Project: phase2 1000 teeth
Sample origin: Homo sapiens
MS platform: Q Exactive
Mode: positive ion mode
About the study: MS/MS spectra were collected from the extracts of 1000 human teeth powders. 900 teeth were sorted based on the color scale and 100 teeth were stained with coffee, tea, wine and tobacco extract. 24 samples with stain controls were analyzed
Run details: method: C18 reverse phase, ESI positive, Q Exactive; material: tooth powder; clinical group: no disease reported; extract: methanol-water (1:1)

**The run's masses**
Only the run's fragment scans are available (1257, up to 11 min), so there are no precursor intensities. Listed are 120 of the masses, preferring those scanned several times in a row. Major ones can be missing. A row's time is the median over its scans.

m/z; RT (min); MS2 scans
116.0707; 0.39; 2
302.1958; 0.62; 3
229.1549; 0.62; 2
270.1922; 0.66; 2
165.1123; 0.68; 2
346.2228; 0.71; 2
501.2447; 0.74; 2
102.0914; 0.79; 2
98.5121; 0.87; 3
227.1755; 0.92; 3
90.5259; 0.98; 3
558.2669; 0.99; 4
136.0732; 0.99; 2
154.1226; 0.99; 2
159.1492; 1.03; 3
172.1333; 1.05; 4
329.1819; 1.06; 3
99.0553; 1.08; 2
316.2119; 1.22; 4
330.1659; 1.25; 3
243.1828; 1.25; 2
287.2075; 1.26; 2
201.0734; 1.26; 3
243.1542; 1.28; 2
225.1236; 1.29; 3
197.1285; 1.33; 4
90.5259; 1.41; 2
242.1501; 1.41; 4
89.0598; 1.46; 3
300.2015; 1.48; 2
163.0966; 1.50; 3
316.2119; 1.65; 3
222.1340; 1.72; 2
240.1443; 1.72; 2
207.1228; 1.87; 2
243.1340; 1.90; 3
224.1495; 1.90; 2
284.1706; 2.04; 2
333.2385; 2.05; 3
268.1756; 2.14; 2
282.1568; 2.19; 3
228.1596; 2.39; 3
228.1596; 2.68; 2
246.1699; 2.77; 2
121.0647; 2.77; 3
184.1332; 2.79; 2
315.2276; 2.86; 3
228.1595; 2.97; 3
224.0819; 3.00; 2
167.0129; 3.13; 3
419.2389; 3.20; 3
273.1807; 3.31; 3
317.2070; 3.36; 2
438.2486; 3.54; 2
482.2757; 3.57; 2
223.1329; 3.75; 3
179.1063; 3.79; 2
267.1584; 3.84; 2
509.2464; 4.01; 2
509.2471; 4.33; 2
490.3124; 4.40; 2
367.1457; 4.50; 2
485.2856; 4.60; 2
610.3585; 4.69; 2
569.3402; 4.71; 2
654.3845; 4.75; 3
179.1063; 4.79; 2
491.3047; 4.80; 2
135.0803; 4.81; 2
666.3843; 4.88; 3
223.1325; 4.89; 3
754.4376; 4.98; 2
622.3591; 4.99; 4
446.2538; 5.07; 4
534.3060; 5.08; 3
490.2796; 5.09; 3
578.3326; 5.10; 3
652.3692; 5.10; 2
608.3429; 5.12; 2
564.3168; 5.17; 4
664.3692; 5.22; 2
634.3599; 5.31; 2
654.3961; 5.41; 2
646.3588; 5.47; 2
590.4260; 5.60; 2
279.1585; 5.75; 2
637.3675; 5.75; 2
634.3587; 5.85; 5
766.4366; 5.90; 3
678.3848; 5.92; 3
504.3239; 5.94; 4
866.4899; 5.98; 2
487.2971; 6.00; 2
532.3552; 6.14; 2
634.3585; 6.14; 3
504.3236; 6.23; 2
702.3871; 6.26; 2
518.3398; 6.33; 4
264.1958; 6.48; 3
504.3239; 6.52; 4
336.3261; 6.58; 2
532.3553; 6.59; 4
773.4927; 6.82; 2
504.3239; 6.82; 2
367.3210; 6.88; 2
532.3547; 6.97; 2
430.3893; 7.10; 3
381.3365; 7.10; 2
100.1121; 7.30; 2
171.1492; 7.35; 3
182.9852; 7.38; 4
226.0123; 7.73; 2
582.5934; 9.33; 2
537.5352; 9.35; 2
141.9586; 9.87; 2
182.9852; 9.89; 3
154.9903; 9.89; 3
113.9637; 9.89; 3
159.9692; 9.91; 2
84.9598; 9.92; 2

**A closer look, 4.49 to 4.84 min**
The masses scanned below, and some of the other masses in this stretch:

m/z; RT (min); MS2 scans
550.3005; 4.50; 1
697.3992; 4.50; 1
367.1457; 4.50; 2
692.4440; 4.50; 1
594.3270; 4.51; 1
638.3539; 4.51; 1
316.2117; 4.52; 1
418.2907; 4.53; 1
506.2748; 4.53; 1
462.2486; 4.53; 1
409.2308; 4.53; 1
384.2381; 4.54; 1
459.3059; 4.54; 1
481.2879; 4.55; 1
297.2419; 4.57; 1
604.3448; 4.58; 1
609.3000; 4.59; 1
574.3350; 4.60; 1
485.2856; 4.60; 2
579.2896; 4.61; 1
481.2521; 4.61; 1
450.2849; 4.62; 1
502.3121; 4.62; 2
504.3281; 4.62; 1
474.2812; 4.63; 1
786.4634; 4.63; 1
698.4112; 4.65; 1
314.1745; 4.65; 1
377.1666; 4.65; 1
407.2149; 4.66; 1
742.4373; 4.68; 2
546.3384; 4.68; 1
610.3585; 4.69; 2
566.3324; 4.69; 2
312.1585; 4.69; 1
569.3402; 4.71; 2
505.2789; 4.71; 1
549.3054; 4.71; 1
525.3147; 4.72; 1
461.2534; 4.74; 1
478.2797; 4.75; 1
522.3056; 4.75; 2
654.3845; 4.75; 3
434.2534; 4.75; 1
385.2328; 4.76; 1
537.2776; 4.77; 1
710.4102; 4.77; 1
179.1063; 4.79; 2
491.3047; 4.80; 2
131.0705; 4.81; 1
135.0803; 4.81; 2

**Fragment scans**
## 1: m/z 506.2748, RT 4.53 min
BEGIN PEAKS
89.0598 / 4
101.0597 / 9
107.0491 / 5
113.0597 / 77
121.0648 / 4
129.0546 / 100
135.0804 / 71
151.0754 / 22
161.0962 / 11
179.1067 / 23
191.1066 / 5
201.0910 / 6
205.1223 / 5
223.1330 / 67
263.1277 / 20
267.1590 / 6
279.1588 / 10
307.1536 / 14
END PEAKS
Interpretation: C27H40NO8+; most likely C27H36O8 as [M+NH4]+. No structure assigned.
Fragment ions: 307.1536 C17H23O5+; 279.1588 C16H23O4+; 267.1590 C15H23O4+; 263.1277 C15H19O4+; 223.1330 C13H19O3+; 205.1223 C13H17O2+; 201.0910 C13H13O2+; 191.1066 C12H15O2+; 179.1067 C11H15O2+; 161.0962 C11H13O+; 151.0754 C9H11O2+; 135.0804 C9H11O+; 129.0546 C6H9O3+; 113.0597 C6H9O2+; 107.0491 C7H7O+; 101.0597 C5H9O2+

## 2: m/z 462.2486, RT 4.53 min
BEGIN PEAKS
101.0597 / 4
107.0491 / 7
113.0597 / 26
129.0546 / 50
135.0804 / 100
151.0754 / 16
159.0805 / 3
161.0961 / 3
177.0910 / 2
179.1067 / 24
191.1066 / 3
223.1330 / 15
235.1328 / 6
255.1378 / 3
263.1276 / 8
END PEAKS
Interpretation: C25H36NO7+; most likely C25H32O7 as [M+NH4]+. No structure assigned. Likely class: Benzene and substituted derivatives.
Fragment ions: 263.1276 C15H19O4+; 235.1328 C14H19O3+; 223.1330 C13H19O3+; 179.1067 C11H15O2+; 151.0754 C9H11O2+; 135.0804 C9H11O+; 129.0546 C6H9O3+; 113.0597 C6H9O2+; 107.0491 C7H7O+; 101.0597 C5H9O2+

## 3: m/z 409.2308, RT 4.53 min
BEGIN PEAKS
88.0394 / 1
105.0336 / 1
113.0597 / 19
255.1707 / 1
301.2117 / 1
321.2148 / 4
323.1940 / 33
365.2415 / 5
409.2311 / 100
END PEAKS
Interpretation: C19H34N2NaO6+; most likely C19H34N2O6 as [M+Na]+. No structure assigned. Likely class: Carboxylic acids and derivatives.
Fragment ions: 409.2311 precursor; 365.2415 C18H34N2NaO4+; 323.1940 C15H28N2NaO4+; 321.2148 C16H30N2NaO3+; 255.1707 C13H23N2O3+; 113.0597 C6H9O2+

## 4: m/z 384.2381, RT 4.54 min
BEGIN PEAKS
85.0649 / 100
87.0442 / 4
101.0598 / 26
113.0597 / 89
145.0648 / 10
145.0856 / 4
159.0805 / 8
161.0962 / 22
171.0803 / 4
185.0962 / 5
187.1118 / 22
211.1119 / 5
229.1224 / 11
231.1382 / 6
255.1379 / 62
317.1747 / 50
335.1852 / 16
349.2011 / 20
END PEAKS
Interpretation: Tentative composition C20H34NO6+.
Fragment ions: 349.2011 C20H29O5+; 335.1852 C19H27O5+; 317.1747 C19H25O4+; 255.1379 C17H19O2+; 211.1119 C15H15O+; 187.1118 C13H15O+; 185.0962 C13H13O+; 171.0803 C12H11O+; 161.0962 C11H13O+; 159.0805 C11H11O+; 145.0856 C7H13O3+; 145.0648 C10H9O+; 113.0597 C6H9O2+; 101.0598 C5H9O2+; 87.0442 C4H7O2+; 85.0649 C5H9O+

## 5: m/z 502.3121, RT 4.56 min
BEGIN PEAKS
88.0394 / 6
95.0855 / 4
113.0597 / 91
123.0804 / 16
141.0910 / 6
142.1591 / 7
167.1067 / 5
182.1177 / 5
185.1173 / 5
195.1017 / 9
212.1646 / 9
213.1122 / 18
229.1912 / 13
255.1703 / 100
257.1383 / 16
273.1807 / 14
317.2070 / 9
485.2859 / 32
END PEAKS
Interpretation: Composition C24H44N3O8+; not identified further.
Fragment ions: 485.2859 C24H41N2O8+; 317.2070 C15H29N2O5+; 273.1807 C13H25N2O4+; 257.1383 C13H21O5+; 255.1703 C13H23N2O3+; 229.1912 C12H25N2O2+; 213.1122 C11H17O4+; 212.1646 C12H22NO2+; 195.1017 C11H15O3+; 185.1173 C10H17O3+; 182.1177 C10H16NO2+; 167.1067 C10H15O2+; 142.1591 C9H20N+; 141.0910 C8H13O2+; 123.0804 C8H11O+; 113.0597 C6H9O2+; 95.0855 C7H11+; 88.0394 C3H6NO2+

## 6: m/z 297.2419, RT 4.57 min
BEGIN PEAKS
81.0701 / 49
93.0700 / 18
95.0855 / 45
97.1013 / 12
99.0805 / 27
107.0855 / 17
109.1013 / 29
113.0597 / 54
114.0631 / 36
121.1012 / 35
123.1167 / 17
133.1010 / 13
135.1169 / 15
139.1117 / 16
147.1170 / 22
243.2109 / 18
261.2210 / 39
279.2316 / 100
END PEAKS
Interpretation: Composition C18H33O3+; not identified further.
Fragment ions: 279.2316 C18H31O2+; 261.2210 C18H29O+; 243.2109 C18H27+; 147.1170 C11H15+; 139.1117 C9H15O+; 135.1169 C10H15+; 133.1010 C10H13+; 123.1167 C9H15+; 121.1012 C9H13+; 113.0597 C6H9O2+; 109.1013 C8H13+; 107.0855 C8H11+; 99.0805 C6H11O+; 97.1013 C7H13+; 95.0855 C7H11+; 93.0700 C7H9+; 81.0701 C6H9+

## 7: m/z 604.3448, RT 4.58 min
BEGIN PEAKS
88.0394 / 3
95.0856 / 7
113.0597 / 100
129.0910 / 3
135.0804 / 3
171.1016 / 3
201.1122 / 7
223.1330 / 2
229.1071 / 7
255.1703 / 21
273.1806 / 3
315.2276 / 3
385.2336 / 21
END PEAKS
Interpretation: Fragments with one fitting formula: 95.0856 C7H11+. Candidate ion formulas, none certain: C29H54N3O6S2+ 0.09.

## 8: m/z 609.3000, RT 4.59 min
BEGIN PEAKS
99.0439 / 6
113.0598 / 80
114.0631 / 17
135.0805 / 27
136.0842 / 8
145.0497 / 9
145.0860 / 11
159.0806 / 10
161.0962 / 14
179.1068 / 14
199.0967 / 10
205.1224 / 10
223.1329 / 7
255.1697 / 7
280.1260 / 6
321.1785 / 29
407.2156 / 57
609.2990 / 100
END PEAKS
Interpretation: Fragments with one fitting formula: 145.0860 C7H13O3+, 135.0805 C9H11O+, 113.0598 C6H9O2+.

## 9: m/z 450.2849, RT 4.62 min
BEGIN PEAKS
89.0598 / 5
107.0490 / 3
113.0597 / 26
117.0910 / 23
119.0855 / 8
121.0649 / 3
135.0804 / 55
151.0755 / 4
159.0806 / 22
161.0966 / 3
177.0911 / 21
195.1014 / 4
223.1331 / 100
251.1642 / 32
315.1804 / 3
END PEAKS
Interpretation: C25H40NO6+; most likely C25H36O6 as [M+NH4]+. No structure assigned. Likely class: Benzene and substituted derivatives.
Candidates for C25H36O6 [M+NH4]+, with the chance of each: CCOCCOCCOc1ccc(C(C)(C)c2ccc(OCCOCCO)cc2)cc1 (in silico): 0.09; COCC(O)COc1ccc(C(C)(C)c2ccc(OCC(O)COC(C)C)cc2)cc1: 0.07; something else: 0.84
Fragment ions: 251.1642 C15H23O3+; 223.1331 C13H19O3+; 177.0911 C11H13O2+; 159.0806 C11H11O+; 135.0804 C9H11O+; 119.0855 C9H11+; 117.0910 C6H13O2+; 113.0597 C6H9O2+

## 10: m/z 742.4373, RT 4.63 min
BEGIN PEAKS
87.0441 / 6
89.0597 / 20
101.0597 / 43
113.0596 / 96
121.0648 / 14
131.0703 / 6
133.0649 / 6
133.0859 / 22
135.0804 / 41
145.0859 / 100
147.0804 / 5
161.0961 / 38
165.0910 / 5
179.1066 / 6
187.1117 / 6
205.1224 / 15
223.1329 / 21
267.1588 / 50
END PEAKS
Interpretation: C38H64NO13+; most likely C38H60O13 as [M+NH4]+. No structure assigned.
Fragment ions: 267.1588 C15H23O4+; 223.1329 C13H19O3+; 205.1224 C13H17O2+; 187.1117 C13H15O+; 179.1066 C11H15O2+; 165.0910 C10H13O2+; 161.0961 C11H13O+; 147.0804 C10H11O+; 145.0859 C7H13O3+; 135.0804 C9H11O+; 133.0859 C6H13O3+; 133.0649 C9H9O+; 131.0703 C6H11O3+; 121.0648 C8H9O+; 113.0596 C6H9O2+; 101.0597 C5H9O2+; 89.0597 C4H9O2+; 87.0441 C4H7O2+

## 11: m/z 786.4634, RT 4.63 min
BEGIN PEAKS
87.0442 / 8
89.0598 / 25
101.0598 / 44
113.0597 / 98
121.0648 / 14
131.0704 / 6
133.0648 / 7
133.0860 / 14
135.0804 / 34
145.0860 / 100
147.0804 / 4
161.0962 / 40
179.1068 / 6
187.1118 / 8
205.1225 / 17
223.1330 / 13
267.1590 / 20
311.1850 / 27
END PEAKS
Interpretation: Fragments with one fitting formula: 145.0860 C7H13O3+, 133.0860 C6H13O3+, 131.0704 C6H11O3+, 121.0648 C8H9O+, 113.0597 C6H9O2+, 101.0598 C5H9O2+, 89.0598 C4H9O2+, 87.0442 C4H7O2+.

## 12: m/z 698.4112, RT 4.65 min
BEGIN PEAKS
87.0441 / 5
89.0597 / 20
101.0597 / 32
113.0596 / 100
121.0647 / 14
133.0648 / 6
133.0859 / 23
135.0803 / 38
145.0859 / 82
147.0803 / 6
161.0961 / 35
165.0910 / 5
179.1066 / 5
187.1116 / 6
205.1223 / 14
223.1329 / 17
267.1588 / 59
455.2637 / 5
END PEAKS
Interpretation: Tentative composition C36H60NO12+.
Candidates for C36H56O12 [M+NH4]+, with the chance of each: COC1CC(OC2CCC3(C)C(CCC4C3CCC3(C)C(C5=CC(=O)OC5)CCC43O)C2)OC(C)C1OC1OC(CO)C(O)C(O)C1O: 0.29; something else: 0.71
Fragment ions: 455.2637 C24H39O8+; 267.1588 C15H23O4+; 223.1329 C13H19O3+; 205.1223 C13H17O2+; 187.1116 C13H15O+; 179.1066 C11H15O2+; 165.0910 C10H13O2+; 161.0961 C11H13O+; 147.0803 C10H11O+; 145.0859 C7H13O3+; 135.0803 C9H11O+; 133.0859 C6H13O3+; 133.0648 C9H9O+; 121.0647 C8H9O+; 113.0596 C6H9O2+; 101.0597 C5H9O2+; 89.0597 C4H9O2+; 87.0441 C4H7O2+

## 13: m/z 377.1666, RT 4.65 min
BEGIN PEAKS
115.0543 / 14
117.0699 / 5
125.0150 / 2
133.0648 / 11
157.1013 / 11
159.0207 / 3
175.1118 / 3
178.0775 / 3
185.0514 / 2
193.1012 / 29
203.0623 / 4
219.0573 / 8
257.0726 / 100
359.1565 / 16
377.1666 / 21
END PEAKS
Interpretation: Tentative composition C24H26O2P+. Likely class: Benzene and substituted derivatives.
Fragment ions: 377.1666 precursor; 257.0726 C15H14O2P+; 219.0573 C12H12O2P+

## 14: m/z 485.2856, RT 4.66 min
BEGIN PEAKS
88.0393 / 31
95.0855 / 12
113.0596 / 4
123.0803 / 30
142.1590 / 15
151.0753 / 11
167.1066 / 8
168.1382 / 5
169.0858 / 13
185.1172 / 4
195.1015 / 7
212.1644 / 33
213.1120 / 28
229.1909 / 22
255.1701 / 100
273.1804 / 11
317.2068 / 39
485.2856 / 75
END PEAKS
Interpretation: Tentative composition C24H41N2O8+.
Fragment ions: 485.2856 precursor; 317.2068 C15H29N2O5+; 273.1804 C13H25N2O4+; 255.1701 C13H23N2O3+; 229.1909 C12H25N2O2+; 213.1120 C11H17O4+; 212.1644 C12H22NO2+; 195.1015 C11H15O3+; 169.0858 C9H13O3+; 168.1382 C10H18NO+; 167.1066 C10H15O2+; 151.0753 C9H11O2+; 142.1590 C9H20N+; 123.0803 C8H11O+; 95.0855 C7H11+; 88.0393 C3H6NO2+

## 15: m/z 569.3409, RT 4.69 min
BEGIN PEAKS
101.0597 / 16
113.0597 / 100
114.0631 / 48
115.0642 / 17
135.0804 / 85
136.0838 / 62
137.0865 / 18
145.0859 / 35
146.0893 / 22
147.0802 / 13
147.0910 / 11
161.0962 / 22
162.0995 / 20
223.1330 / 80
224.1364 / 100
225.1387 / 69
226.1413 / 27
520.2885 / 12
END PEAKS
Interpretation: Fragments with one fitting formula: 147.0910 C9H11N2+, 101.0597 C5H9O2+.

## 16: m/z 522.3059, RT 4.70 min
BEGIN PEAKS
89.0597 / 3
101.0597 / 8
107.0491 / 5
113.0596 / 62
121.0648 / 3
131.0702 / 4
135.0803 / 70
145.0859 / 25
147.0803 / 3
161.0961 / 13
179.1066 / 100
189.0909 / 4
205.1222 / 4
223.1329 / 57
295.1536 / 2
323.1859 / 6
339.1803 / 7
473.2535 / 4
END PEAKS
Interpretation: C28H44NO8+; most likely C28H40O8 as [M+NH4]+. No structure assigned. Likely class: Benzene and substituted derivatives.
Fragment ions: 339.1803 C18H27O6+; 323.1859 C18H27O5+; 223.1329 C13H19O3+; 179.1066 C11H15O2+; 161.0961 C11H13O+; 145.0859 C7H13O3+; 135.0803 C9H11O+; 113.0596 C6H9O2+; 107.0491 C7H7O+; 101.0597 C5H9O2+

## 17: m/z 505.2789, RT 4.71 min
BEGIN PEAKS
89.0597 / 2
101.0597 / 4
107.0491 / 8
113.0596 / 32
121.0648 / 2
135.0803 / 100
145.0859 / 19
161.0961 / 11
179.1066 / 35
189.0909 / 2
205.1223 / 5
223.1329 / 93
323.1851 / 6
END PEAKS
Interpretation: Elutes with scan 16, and the two masses fit one molecule, C28H40O8, as [M+NH4]+ there and [M+H]+ here. So this ion is probably C28H41O8+.
Fragment ions: 323.1851 C18H27O5+; 223.1329 C13H19O3+; 205.1223 C13H17O2+; 179.1066 C11H15O2+; 161.0961 C11H13O+; 145.0859 C7H13O3+; 135.0803 C9H11O+; 113.0596 C6H9O2+; 107.0491 C7H7O+; 101.0597 C5H9O2+

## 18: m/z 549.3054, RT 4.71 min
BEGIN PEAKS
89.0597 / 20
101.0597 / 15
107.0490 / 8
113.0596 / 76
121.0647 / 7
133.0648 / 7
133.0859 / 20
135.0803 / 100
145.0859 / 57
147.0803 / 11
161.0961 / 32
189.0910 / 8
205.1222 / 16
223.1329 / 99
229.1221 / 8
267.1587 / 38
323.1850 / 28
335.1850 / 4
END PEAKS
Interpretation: C30H45O9+; most likely C30H44O9 as [M+H]+. No structure assigned. Likely class: Steroids and steroid derivatives.
Candidates for C30H44O9 [M+H]+, with the chance of each: Cymarin, COC1CC(OC2CCC3(C=O)C4CCC5(C)C(C6=CC(=O)OC6)CCC5(O)C4CCC3(O)C2)OC(C)C1O: 0.11; something else: 0.89
Fragment ions: 335.1850 C19H27O5+; 323.1850 C18H27O5+; 267.1587 C15H23O4+; 229.1221 C15H17O2+; 223.1329 C13H19O3+; 205.1222 C13H17O2+; 189.0910 C12H13O2+; 161.0961 C11H13O+; 147.0803 C10H11O+; 145.0859 C7H13O3+; 135.0803 C9H11O+; 133.0859 C6H13O3+; 133.0648 C9H9O+; 121.0647 C8H9O+; 113.0596 C6H9O2+; 107.0490 C7H7O+; 101.0597 C5H9O2+; 89.0597 C4H9O2+

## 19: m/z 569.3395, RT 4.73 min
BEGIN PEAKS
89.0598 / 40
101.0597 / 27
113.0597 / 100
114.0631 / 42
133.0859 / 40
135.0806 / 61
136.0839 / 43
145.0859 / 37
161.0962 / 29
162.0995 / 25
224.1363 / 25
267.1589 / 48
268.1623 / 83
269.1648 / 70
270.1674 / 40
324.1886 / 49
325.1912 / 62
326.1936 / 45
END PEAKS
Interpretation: Fragments with one fitting formula: 135.0806 C9H11O+, 101.0597 C5H9O2+, 89.0598 C4H9O2+.

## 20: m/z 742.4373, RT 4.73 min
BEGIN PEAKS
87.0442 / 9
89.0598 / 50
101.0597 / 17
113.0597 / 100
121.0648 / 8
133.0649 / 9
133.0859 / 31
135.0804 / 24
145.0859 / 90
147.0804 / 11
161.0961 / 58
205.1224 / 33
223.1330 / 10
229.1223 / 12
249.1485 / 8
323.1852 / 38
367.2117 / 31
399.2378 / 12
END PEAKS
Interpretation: C38H64NO13+; most likely C38H60O13 as [M+NH4]+. No structure assigned.
Fragment ions: 399.2378 C21H35O7+; 367.2117 C20H31O6+; 323.1852 C18H27O5+; 249.1485 C15H21O3+; 229.1223 C15H17O2+; 223.1330 C13H19O3+; 205.1224 C13H17O2+; 161.0961 C11H13O+; 147.0804 C10H11O+; 145.0859 C7H13O3+; 135.0804 C9H11O+; 133.0859 C6H13O3+; 133.0649 C9H9O+; 121.0648 C8H9O+; 113.0597 C6H9O2+; 101.0597 C5H9O2+; 89.0598 C4H9O2+; 87.0442 C4H7O2+

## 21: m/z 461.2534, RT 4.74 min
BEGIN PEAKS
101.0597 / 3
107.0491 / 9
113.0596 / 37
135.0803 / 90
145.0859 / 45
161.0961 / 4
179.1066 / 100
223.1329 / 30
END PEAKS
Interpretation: Tentative composition C26H37O7+.
Candidates for C26H36O7 [M+H]+, with the chance of each: CCCC(=O)OCC(O)COc1ccc(C(C)(C)c2ccc(OCC(O)COC)cc2)cc1 (in silico): 0.14; something else: 0.86
Fragment ions: 223.1329 C13H19O3+; 179.1066 C11H15O2+; 145.0859 C7H13O3+; 135.0803 C9H11O+; 113.0596 C6H9O2+; 107.0491 C7H7O+

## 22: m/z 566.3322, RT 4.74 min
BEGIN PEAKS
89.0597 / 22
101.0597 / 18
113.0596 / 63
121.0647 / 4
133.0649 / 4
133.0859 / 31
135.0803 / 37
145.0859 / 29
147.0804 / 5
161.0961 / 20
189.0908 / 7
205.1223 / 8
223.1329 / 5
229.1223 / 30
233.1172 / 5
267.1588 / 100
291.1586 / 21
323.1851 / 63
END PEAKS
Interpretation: Appears at about the same time as scan 18, and together they fit one molecule, C30H44O9, as [M+H]+ there and [M+NH4]+ here. So this ion is probably C30H48NO9+.
Fragment ions: 323.1851 C18H27O5+; 291.1586 C17H23O4+; 267.1588 C15H23O4+; 233.1172 C14H17O3+; 229.1223 C15H17O2+; 223.1329 C13H19O3+; 205.1223 C13H17O2+; 189.0908 C12H13O2+; 161.0961 C11H13O+; 147.0804 C10H11O+; 145.0859 C7H13O3+; 135.0803 C9H11O+; 133.0859 C6H13O3+; 113.0596 C6H9O2+; 101.0597 C5H9O2+; 89.0597 C4H9O2+

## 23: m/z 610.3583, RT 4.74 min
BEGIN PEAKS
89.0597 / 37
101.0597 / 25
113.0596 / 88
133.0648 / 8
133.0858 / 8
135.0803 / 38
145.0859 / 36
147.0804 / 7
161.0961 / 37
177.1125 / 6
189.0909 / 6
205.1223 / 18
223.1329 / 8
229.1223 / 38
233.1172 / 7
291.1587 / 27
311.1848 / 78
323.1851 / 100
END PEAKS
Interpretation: C32H52NO10+; most likely C32H48O10 as [M+NH4]+. No structure assigned.
Fragment ions: 323.1851 C18H27O5+; 311.1848 C17H27O5+; 291.1587 C17H23O4+; 233.1172 C14H17O3+; 229.1223 C15H17O2+; 223.1329 C13H19O3+; 205.1223 C13H17O2+; 189.0909 C12H13O2+; 177.1125 C8H17O4+; 161.0961 C11H13O+; 147.0804 C10H11O+; 145.0859 C7H13O3+; 135.0803 C9H11O+; 133.0858 C6H13O3+; 133.0648 C9H9O+; 113.0596 C6H9O2+; 101.0597 C5H9O2+; 89.0597 C4H9O2+

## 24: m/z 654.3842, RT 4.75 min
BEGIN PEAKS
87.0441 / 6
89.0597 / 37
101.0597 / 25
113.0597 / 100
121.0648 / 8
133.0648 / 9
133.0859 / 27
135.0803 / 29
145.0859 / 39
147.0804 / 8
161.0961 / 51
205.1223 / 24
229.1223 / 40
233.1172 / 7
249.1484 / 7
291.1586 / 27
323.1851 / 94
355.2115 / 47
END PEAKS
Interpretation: C34H56NO11+; most likely C34H52O11 as [M+NH4]+. No structure assigned.
Fragment ions: 355.2115 C19H31O6+; 323.1851 C18H27O5+; 291.1586 C17H23O4+; 249.1484 C15H21O3+; 233.1172 C14H17O3+; 229.1223 C15H17O2+; 205.1223 C13H17O2+; 161.0961 C11H13O+; 147.0804 C10H11O+; 145.0859 C7H13O3+; 135.0803 C9H11O+; 133.0859 C6H13O3+; 133.0648 C9H9O+; 121.0648 C8H9O+; 113.0597 C6H9O2+; 101.0597 C5H9O2+; 89.0597 C4H9O2+; 87.0441 C4H7O2+

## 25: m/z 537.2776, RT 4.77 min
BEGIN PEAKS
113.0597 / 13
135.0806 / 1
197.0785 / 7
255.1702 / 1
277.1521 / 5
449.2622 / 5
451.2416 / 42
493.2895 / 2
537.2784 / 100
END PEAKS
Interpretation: C25H42N2NaO9+; most likely C25H42N2O9 as [M+Na]+. No structure assigned. Likely class: Carboxylic acids and derivatives.
Fragment ions: 537.2784 precursor; 493.2895 C24H42N2NaO7+; 451.2416 C21H36N2NaO7+; 449.2622 C22H38N2NaO6+; 277.1521 C13H22N2NaO3+; 197.0785 C8H14NaO4+; 113.0597 C6H9O2+

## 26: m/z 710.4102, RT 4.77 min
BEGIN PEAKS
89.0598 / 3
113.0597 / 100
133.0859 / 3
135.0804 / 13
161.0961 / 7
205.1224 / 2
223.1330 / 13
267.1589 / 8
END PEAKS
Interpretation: C37H60NO12+; most likely C37H56O12 as [M+NH4]+. No structure assigned. Likely class: Benzene and substituted derivatives.
Candidates for C37H56O12 [M+NH4]+, with the chance of each: C=C(C)C(=O)OCCOCCOCCOCCOCCOCCOCCOc1ccc(C(C)(C)c2ccc(OCCOCCO)cc2)cc1 (in silico): 0.13; C=C(C)C(=O)OCCOCCOCCOCCOCCOCCOc1ccc(C(C)(C)c2ccc(OCCOCCOCCO)cc2)cc1 (in silico): 0.04; something else: 0.83
Fragment ions: 267.1589 C15H23O4+; 223.1330 C13H19O3+; 161.0961 C11H13O+; 135.0804 C9H11O+; 113.0597 C6H9O2+

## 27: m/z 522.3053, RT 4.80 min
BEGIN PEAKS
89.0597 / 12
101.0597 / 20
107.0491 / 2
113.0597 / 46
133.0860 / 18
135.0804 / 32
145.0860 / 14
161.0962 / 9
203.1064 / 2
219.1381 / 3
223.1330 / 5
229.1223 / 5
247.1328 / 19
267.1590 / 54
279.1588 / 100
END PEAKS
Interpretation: Tentative composition C28H44NO8+.
Candidates for C28H40O8 [M+NH4]+, with the chance of each: Cynatratoside A, COC1CC(OC2CCC3(C)C(=CCC4C(=O)OC5COC6(C)OC=C(CCC43)C56)C2)OC(C)C1O: 0.35; COC1CC(OC2CCC3(C)C(=CCC4C3C(=O)OC43CCC4C(C)OC(=O)C43C)C2)OC(C)C1O: 0.04; something else: 0.61
Fragment ions: 279.1588 C16H23O4+; 267.1590 C15H23O4+; 247.1328 C15H19O3+; 229.1223 C15H17O2+; 223.1330 C13H19O3+; 161.0962 C11H13O+; 145.0860 C7H13O3+; 135.0804 C9H11O+; 113.0597 C6H9O2+; 101.0597 C5H9O2+

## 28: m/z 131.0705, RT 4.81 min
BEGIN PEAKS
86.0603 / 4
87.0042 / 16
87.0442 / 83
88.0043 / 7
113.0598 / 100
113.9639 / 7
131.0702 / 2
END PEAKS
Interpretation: C6H11O3+; most likely C6H10O3 as [M+H]+. No structure assigned.
Candidates for C6H10O3 [M+H]+, with the chance of each: (Hydroxyethyl)methacrylate, C=C(C)C(=O)OCCO: 0.35; something else: 0.65
Fragment ions: 131.0702 precursor; 113.0598 C6H9O2+; 87.0442 C4H7O2+

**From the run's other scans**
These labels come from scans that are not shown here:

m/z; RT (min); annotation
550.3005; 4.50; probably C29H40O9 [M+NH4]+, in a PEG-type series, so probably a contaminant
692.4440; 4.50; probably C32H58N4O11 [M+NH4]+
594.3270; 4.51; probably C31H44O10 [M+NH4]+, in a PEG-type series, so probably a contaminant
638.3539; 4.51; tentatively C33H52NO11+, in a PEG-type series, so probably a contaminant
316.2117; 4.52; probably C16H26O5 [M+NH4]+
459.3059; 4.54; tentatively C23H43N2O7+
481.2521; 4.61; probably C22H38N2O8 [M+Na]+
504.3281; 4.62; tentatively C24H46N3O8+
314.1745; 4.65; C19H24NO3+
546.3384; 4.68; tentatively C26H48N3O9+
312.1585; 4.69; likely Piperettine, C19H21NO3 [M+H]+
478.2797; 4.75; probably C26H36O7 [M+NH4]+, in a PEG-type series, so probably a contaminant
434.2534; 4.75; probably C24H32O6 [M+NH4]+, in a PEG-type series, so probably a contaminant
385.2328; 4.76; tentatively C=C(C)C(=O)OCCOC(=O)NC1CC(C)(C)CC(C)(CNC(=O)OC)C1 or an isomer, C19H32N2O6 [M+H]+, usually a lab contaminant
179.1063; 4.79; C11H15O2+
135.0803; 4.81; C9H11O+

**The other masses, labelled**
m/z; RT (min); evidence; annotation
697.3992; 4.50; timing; probably [M+Na]+ of the molecule that gives 692.4440 (C32H58N4O11)
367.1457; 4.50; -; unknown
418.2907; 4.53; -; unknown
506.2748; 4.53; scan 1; probably C27H36O8 [M+NH4]+, in a PEG-type series, so probably a contaminant
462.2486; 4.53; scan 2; probably C25H32O7 [M+NH4]+, in a PEG-type series, so probably a contaminant
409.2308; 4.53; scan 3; probably C19H34N2O6 [M+Na]+
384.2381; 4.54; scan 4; tentatively C20H34NO6+
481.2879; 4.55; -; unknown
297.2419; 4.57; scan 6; C18H33O3+
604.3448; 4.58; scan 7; unknown
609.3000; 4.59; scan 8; unknown
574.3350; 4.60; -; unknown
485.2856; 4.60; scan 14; tentatively C24H41N2O8+
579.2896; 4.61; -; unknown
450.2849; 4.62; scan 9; probably C25H36O6 [M+NH4]+
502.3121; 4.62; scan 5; C24H44N3O8+
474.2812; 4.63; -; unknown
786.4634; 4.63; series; probably a PEG-type polymer or detergent, one of a series with steps of C2H4O
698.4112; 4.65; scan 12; tentatively C36H60NO12+, in a PEG-type series, so probably a contaminant
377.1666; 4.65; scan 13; tentatively C24H26O2P+
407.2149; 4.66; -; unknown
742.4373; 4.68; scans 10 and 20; probably C38H60O13 [M+NH4]+, in a PEG-type series, so probably a contaminant
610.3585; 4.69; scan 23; probably C32H48O10 [M+NH4]+, in a PEG-type series, so probably a contaminant
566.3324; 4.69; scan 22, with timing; probably [M+NH4]+ of the molecule that gives 549.3054 (C30H44O9)
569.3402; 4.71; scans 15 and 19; unknown
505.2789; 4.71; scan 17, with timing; probably [M+H]+ of the molecule that gives 522.3056 (C28H40O8), in a PEG-type series, so probably a contaminant
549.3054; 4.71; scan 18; probably C30H44O9 [M+H]+
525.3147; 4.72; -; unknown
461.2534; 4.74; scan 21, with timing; probably [M+H]+ of the molecule that gives 478.2797 (C26H36O7), in a PEG-type series, so probably a contaminant
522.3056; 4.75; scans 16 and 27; probably C28H40O8 [M+NH4]+, in a PEG-type series, so probably a contaminant
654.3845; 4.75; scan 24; probably C34H52O11 [M+NH4]+, in a PEG-type series, so probably a contaminant
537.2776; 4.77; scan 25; probably C25H42N2O9 [M+Na]+
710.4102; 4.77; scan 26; probably C37H56O12 [M+NH4]+, in a PEG-type series, so probably a contaminant
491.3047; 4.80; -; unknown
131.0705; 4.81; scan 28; probably C6H10O3 [M+H]+

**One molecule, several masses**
- At 4.50 min, 2 masses probably come from one molecule, C32H58N4O11: 692.4440 [M+NH4]+ and 697.3992 [M+Na]+.
- At 4.71 min, 2 masses probably come from one molecule, C30H44O9: 549.3054 [M+H]+ and 566.3324 [M+NH4]+.
- At 4.75 min, 2 masses probably come from one molecule, C26H36O7, in a PEG-type series, so probably a contaminant: 478.2797 [M+NH4]+ and 461.2534 [M+H]+.
- At 4.75 min, 2 masses probably come from one molecule, C28H40O8, in a PEG-type series, so probably a contaminant: 522.3056 [M+NH4]+ and 505.2789 [M+H]+.